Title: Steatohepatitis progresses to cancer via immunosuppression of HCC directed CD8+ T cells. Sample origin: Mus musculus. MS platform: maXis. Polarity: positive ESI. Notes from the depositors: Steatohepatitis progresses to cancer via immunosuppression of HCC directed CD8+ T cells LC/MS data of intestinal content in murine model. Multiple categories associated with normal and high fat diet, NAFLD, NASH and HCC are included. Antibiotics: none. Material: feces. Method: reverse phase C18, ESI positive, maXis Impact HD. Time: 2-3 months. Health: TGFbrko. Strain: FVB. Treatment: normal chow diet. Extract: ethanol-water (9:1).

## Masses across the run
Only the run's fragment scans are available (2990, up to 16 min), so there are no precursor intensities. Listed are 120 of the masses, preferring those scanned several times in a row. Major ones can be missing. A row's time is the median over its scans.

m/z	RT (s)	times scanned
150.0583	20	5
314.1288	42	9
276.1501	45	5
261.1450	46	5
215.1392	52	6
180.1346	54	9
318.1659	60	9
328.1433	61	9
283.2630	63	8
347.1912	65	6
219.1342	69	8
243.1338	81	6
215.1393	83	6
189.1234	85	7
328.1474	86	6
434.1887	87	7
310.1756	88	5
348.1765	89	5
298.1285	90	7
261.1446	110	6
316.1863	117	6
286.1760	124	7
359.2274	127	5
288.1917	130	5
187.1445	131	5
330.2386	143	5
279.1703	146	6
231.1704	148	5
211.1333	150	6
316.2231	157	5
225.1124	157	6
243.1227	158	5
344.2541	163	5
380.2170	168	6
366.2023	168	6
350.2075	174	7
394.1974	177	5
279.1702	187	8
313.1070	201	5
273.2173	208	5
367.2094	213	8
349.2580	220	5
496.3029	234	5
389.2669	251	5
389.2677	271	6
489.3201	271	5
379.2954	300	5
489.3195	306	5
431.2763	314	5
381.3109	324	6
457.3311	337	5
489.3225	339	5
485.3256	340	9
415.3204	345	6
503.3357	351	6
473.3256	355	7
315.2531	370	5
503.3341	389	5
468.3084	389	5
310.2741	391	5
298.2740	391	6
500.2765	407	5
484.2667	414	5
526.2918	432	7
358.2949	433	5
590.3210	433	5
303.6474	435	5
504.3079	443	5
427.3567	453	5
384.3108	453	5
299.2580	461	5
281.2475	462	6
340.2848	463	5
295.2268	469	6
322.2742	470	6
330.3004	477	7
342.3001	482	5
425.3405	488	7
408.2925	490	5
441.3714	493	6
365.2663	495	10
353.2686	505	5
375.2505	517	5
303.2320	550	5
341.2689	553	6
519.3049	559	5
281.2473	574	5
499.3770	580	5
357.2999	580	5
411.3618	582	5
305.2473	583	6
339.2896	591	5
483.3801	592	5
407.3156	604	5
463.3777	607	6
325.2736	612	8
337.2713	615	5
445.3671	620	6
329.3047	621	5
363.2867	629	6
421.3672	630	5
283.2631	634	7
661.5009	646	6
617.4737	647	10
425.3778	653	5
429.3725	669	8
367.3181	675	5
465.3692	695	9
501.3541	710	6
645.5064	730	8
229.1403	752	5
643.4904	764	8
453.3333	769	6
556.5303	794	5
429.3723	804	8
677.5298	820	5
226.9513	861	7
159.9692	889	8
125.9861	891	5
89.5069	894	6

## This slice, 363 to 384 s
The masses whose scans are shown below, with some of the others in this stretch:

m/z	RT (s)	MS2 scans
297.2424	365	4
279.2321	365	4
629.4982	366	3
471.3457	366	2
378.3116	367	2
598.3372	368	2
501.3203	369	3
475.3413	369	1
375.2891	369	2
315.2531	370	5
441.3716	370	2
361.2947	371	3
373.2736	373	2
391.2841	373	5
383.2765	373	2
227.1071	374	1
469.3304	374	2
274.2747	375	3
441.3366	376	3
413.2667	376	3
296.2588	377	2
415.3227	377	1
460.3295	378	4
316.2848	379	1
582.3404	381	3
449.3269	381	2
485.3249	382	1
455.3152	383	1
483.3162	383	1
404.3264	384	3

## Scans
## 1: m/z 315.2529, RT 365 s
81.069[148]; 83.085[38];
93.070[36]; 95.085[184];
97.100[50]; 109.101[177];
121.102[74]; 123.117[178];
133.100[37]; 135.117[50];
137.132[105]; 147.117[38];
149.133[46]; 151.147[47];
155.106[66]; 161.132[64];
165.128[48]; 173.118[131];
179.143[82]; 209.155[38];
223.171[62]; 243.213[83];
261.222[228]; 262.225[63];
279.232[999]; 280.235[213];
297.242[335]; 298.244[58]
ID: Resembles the [M+H]+ spectrum of FA 18:2;O (m/z 297.2424); the precursor differs by +H2O. (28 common, 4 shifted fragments) Ion formula C18H35O4+. The link is tentative.
Peak assignments: m/z 81.069 C6H9+; m/z 83.085 C6H11+; m/z 93.070 C7H9+; m/z 95.085 C7H11+; m/z 109.101 C8H13+; m/z 121.102 C9H13+; m/z 123.117 C9H15+; m/z 135.117 C10H15+; m/z 137.132 C10H17+; m/z 147.117 C11H15+; m/z 149.133 C11H17+; m/z 151.147 C11H19+; m/z 161.132 C12H17+; m/z 165.128 C11H17O+; m/z 261.222 C18H29O+ loss of 3 H2O; m/z 279.232 C18H31O2+ loss of 2 H2O; m/z 297.242 C18H33O3+ loss of H2O

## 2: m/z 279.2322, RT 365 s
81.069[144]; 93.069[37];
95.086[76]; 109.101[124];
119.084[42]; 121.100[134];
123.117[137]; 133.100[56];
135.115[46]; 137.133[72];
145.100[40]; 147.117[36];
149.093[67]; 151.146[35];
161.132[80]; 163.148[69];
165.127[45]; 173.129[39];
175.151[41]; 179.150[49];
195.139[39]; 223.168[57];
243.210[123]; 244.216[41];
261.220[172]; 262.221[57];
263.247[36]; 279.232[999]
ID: Ion formula C18H31O2+; adduct and structure open.
Peak assignments: m/z 81.069 C6H9+; m/z 93.069 C7H9+; m/z 95.086 C7H11+; m/z 109.101 C8H13+; m/z 121.100 C9H13+; m/z 123.117 C9H15+; m/z 137.133 C10H17+; m/z 147.117 C11H15+; m/z 161.132 C12H17+; m/z 163.148 C12H19+; m/z 165.127 C11H17O+; m/z 195.139 C12H19O2+ loss of C6H12; m/z 243.210 C18H27+ loss of 2 H2O; m/z 261.220 C18H29O+ loss of H2O; m/z 279.232 C18H31O2+ (precursor)

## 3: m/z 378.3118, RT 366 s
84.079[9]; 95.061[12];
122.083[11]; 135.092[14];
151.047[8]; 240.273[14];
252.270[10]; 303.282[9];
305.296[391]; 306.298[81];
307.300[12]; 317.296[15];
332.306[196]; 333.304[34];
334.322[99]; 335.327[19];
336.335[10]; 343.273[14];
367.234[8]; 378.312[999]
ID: C22H40N3O2+; most likely C22H39N3O2 as [M+H]+. No structure assigned. Likely class: Carboxylic acids and derivatives.
Peak assignments: m/z 305.296 C20H37N2+ loss of C2H3NO2; m/z 332.306 C21H38N3+ loss of CH2O2; m/z 334.322 C21H40N3+ loss of CO2; m/z 378.312 C22H40N3O2+ (precursor)
Structure candidates for C22H39N3O2 [M+H]+, most likely first: CCCCCCCCCCCCCCCC1NC(C(=O)O)Cc2[nH]cnc21 (in silico) (0.19); something else (0.81)

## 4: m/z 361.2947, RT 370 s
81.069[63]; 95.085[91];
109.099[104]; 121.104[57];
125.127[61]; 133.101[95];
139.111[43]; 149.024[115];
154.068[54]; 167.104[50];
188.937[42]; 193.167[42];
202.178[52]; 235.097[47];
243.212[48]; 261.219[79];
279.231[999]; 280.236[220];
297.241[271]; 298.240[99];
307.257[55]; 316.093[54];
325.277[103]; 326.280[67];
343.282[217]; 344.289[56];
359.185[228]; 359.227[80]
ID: Best ion formula, uncertain: C20H41O5+. A better scan would help confirm this.
Peak assignments: m/z 81.069 C6H9+; m/z 95.085 C7H11+; m/z 133.101 C10H13+; m/z 139.111 C9H15O+; m/z 243.212 C18H27+; m/z 279.231 C18H31O2+; m/z 297.241 C18H33O3+
Structure candidates for C20H40O5 [M+H]+, most likely first: ethyl 9,10,18-trihydroxyoctadecanoate, CCOC(=O)CCCCCCCC(O)C(O)CCCCCCCCO (0.15); 12-ethoxy-9,13-dihydroxyoctadecanoic acid, CCCCCC(O)C(CCC(O)CCCCCCCC(=O)O)OCC (0.06); ethyl 9,10,12-trihydroxyoctadecanoate, CCCCCCC(O)CC(O)C(O)CCCCCCCC(=O)OCC (0.04); something else (0.75)

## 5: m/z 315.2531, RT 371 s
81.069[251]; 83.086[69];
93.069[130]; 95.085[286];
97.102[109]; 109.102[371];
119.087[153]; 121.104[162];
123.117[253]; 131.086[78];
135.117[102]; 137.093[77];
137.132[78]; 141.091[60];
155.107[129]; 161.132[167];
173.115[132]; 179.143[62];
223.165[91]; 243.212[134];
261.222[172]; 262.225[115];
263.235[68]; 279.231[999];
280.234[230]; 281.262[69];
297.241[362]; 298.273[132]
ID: Ion formula C18H35O4+; adduct and structure open. A better scan would help confirm this.
Peak assignments: m/z 81.069 C6H9+; m/z 83.086 C6H11+; m/z 93.069 C7H9+; m/z 95.085 C7H11+; m/z 97.102 C7H13+; m/z 109.102 C8H13+; m/z 123.117 C9H15+; m/z 131.086 C10H11+; m/z 135.117 C10H15+; m/z 137.132 C10H17+; m/z 141.091 C8H13O2+; m/z 155.107 C9H15O2+; m/z 161.132 C12H17+; m/z 261.222 C18H29O+ loss of 3 H2O; m/z 279.231 C18H31O2+ loss of 2 H2O

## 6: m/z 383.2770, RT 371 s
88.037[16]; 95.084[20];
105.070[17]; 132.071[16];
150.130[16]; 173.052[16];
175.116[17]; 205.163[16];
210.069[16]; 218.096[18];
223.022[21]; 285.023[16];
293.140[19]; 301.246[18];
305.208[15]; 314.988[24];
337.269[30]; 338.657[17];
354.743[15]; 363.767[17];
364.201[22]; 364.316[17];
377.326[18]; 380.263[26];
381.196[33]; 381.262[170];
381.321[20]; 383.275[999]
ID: Best ion formula, uncertain: C20H40NaO5+. Another ion of the same compound would help confirm this.

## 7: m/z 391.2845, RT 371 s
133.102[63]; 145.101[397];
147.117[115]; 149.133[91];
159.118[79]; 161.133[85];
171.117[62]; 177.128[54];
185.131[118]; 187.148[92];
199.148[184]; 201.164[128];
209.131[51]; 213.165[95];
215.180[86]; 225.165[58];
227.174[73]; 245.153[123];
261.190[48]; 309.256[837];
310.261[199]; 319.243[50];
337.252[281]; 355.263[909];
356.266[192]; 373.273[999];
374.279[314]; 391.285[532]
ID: Tentatively 12-Ketolithocholic acid, CC(CCC(=O)O)C1CCC2C3CCC4CC(O)CCC4(C)C3CC(=O)C12C (C24H38O4, [M+H]+).
Peak assignments: m/z 133.102 C10H13+; m/z 145.101 C11H13+; m/z 147.117 C11H15+; m/z 149.133 C11H17+; m/z 161.133 C12H17+; m/z 171.117 C13H15+; m/z 177.128 C12H17O+; m/z 187.148 C14H19+; m/z 199.148 C15H19+; m/z 201.164 C15H21+; m/z 213.165 C16H21+; m/z 215.180 C16H23+; m/z 245.153 C16H21O2+; m/z 319.243 C24H31+; m/z 337.252 C24H33O+ loss of 3 H2O; m/z 355.263 C24H35O2+ loss of 2 H2O; m/z 373.273 C24H37O3+ loss of H2O
Structure candidates for C24H38O4 [M+H]+, most likely first: 12-Ketolithocholic acid, CC(CCC(=O)O)C1CCC2C3CCC4CC(O)CCC4(C)C3CC(=O)C12C (0.53); CC(CCC(=O)O)C1CCC2C3CCC4CCCCC4(C)C3C(=O)C(O)C12C (0.07); 3beta-Hydroxy-11-oxo-5beta-cholan-24-oic Acid, CC(CCC(=O)O)C1CCC2C3CCC4CC(O)CCC4(C)C3C(=O)CC12C (0.04); 3a,7k-chenodeoxy-cholic-acid, CC(CCC(=O)O)C1CCC2C3C(=O)CC4CC(O)CCC4(C)C3CCC12C (0.04); 7beta-Hydroxy-12-oxo-5beta-cholan-24-oic Acid, CC(CCC(=O)O)C1CCC2C3C(O)CC4CCCCC4(C)C3CC(=O)C12C (0.04); something else (0.28)

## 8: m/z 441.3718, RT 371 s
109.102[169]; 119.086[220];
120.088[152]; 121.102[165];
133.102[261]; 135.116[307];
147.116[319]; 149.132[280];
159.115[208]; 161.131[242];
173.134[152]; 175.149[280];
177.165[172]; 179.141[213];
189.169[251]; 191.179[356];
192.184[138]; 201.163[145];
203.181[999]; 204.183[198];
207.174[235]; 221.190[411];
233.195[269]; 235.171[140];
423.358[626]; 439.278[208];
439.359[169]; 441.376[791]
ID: By mass alone: 173.134 C13H17+, 119.086 C9H11+, 109.102 C8H13+.

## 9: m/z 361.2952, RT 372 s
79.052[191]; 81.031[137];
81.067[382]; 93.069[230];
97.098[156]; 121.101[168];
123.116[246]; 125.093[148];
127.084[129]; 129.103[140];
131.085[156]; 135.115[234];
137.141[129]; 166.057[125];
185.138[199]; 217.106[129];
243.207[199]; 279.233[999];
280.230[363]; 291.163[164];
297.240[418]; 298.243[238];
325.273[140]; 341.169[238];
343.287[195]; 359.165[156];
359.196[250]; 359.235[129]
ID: Losses from the precursor: 2 H2O to 325.273. By mass alone: 131.085 C10H11+, 129.103 C6H13N2O+, 121.101 C9H13+, 93.069 C7H9+.

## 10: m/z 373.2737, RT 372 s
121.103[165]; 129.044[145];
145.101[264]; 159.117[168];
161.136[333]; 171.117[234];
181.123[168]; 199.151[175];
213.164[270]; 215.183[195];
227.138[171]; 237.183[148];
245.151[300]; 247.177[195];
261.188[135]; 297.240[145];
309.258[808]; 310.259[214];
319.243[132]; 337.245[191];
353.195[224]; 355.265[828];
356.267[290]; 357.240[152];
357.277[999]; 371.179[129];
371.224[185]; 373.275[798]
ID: Ion formula C24H37O3+; adduct and structure open.

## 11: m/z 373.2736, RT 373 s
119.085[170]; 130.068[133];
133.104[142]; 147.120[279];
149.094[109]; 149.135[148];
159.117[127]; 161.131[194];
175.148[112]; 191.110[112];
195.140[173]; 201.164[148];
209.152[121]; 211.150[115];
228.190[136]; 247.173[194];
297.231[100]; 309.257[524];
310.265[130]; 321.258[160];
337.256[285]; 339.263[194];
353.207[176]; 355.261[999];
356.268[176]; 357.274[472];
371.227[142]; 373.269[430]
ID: Ion formula C24H37O3+; adduct and structure open.

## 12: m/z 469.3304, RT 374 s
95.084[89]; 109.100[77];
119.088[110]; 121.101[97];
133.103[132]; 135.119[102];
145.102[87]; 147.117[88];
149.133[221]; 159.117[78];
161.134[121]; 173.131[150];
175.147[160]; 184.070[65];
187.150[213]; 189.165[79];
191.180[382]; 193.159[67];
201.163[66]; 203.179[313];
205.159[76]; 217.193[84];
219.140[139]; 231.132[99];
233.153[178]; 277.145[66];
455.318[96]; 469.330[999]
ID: Ion formula C30H45O4+; adduct and structure open. A better scan would help confirm this.

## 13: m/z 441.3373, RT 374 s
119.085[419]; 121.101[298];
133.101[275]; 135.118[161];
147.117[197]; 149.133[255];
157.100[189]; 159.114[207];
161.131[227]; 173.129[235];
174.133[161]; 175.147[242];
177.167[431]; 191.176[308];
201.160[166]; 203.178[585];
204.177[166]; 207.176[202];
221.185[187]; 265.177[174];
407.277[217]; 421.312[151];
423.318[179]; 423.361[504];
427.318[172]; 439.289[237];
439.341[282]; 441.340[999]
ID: By mass alone: 147.117 C11H15+, 135.118 C10H15+, 133.101 C10H13+, 121.101 C9H13+.

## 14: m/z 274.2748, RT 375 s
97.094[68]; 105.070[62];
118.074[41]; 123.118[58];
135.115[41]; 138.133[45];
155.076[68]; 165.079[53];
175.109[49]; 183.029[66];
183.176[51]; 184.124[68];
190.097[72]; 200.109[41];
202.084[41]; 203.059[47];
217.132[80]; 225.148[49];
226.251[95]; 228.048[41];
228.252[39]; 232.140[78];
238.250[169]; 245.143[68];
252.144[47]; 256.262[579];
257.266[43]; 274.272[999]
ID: Formula candidates: C16H36NO2+, score 0.42.

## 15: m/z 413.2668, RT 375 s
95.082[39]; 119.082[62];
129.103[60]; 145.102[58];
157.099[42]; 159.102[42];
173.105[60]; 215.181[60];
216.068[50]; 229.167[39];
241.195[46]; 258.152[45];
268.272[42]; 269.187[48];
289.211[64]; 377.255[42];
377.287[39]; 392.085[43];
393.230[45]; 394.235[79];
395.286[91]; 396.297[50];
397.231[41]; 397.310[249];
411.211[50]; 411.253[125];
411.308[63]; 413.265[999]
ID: By mass alone: 145.102 C11H13+.

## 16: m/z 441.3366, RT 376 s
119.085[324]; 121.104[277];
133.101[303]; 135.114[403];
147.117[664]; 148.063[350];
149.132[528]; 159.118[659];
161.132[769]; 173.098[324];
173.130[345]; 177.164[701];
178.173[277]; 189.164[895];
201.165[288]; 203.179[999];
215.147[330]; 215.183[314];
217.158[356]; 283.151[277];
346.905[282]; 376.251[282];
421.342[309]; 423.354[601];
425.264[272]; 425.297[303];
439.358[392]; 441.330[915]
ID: By mass alone: 161.132 C12H17+, 149.132 C11H17+, 147.117 C11H15+, 133.101 C10H13+, 119.085 C9H11+.

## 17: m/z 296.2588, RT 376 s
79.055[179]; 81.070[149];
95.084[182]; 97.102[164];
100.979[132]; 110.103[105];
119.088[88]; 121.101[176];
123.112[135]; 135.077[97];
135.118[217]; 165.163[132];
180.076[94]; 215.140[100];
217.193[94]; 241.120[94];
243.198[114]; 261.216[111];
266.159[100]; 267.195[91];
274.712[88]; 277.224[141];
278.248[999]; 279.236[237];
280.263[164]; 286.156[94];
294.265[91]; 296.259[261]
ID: Ion formula C18H34NO2+; adduct and structure open.

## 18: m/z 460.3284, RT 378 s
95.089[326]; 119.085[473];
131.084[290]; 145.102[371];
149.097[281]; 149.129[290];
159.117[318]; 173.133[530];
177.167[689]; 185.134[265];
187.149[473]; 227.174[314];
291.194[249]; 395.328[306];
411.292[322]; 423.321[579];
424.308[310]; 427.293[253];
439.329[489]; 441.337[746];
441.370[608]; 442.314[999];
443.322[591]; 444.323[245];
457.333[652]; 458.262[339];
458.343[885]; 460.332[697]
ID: Losses from the precursor: 2 H2O to 424.308. By mass alone: 173.133 C13H17+, 159.117 C12H15+, 149.097 C10H13O+, 145.102 C11H13+, 119.085 C9H11+.

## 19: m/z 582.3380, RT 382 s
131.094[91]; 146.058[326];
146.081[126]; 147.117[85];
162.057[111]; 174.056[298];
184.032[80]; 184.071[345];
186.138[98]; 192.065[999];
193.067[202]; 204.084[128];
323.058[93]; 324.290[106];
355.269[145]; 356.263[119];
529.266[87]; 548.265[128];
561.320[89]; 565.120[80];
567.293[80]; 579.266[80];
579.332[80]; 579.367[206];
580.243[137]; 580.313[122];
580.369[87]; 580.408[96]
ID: By mass alone: 147.117 C11H15+, 146.081 C6H12NO3+.

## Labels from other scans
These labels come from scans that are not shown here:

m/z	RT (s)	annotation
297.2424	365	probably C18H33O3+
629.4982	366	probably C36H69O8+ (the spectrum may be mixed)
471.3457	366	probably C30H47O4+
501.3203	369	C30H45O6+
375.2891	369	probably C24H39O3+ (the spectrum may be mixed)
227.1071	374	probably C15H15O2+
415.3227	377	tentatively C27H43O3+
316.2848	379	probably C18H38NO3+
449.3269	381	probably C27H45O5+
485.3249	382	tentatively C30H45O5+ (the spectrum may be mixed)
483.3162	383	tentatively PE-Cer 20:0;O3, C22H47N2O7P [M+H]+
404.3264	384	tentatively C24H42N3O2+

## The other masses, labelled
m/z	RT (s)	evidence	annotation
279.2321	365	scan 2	C18H31O2+
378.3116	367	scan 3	probably C22H39N3O2 [M+H]+
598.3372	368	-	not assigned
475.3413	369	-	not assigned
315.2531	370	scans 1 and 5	C18H35O4+
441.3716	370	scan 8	not assigned
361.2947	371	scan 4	tentatively C20H41O5+
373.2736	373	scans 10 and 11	probably C24H37O3+
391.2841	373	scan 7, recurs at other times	tentatively 12-Ketolithocholic acid, C24H38O4 [M+H]+ (perhaps background, or a peak's tail)
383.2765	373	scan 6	tentatively C20H40NaO5+
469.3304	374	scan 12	probably C30H45O4+
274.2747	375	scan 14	not assigned
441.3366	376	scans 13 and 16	not assigned
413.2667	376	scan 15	not assigned
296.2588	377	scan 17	probably C18H34NO2+
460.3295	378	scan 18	not assigned
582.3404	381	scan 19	not assigned
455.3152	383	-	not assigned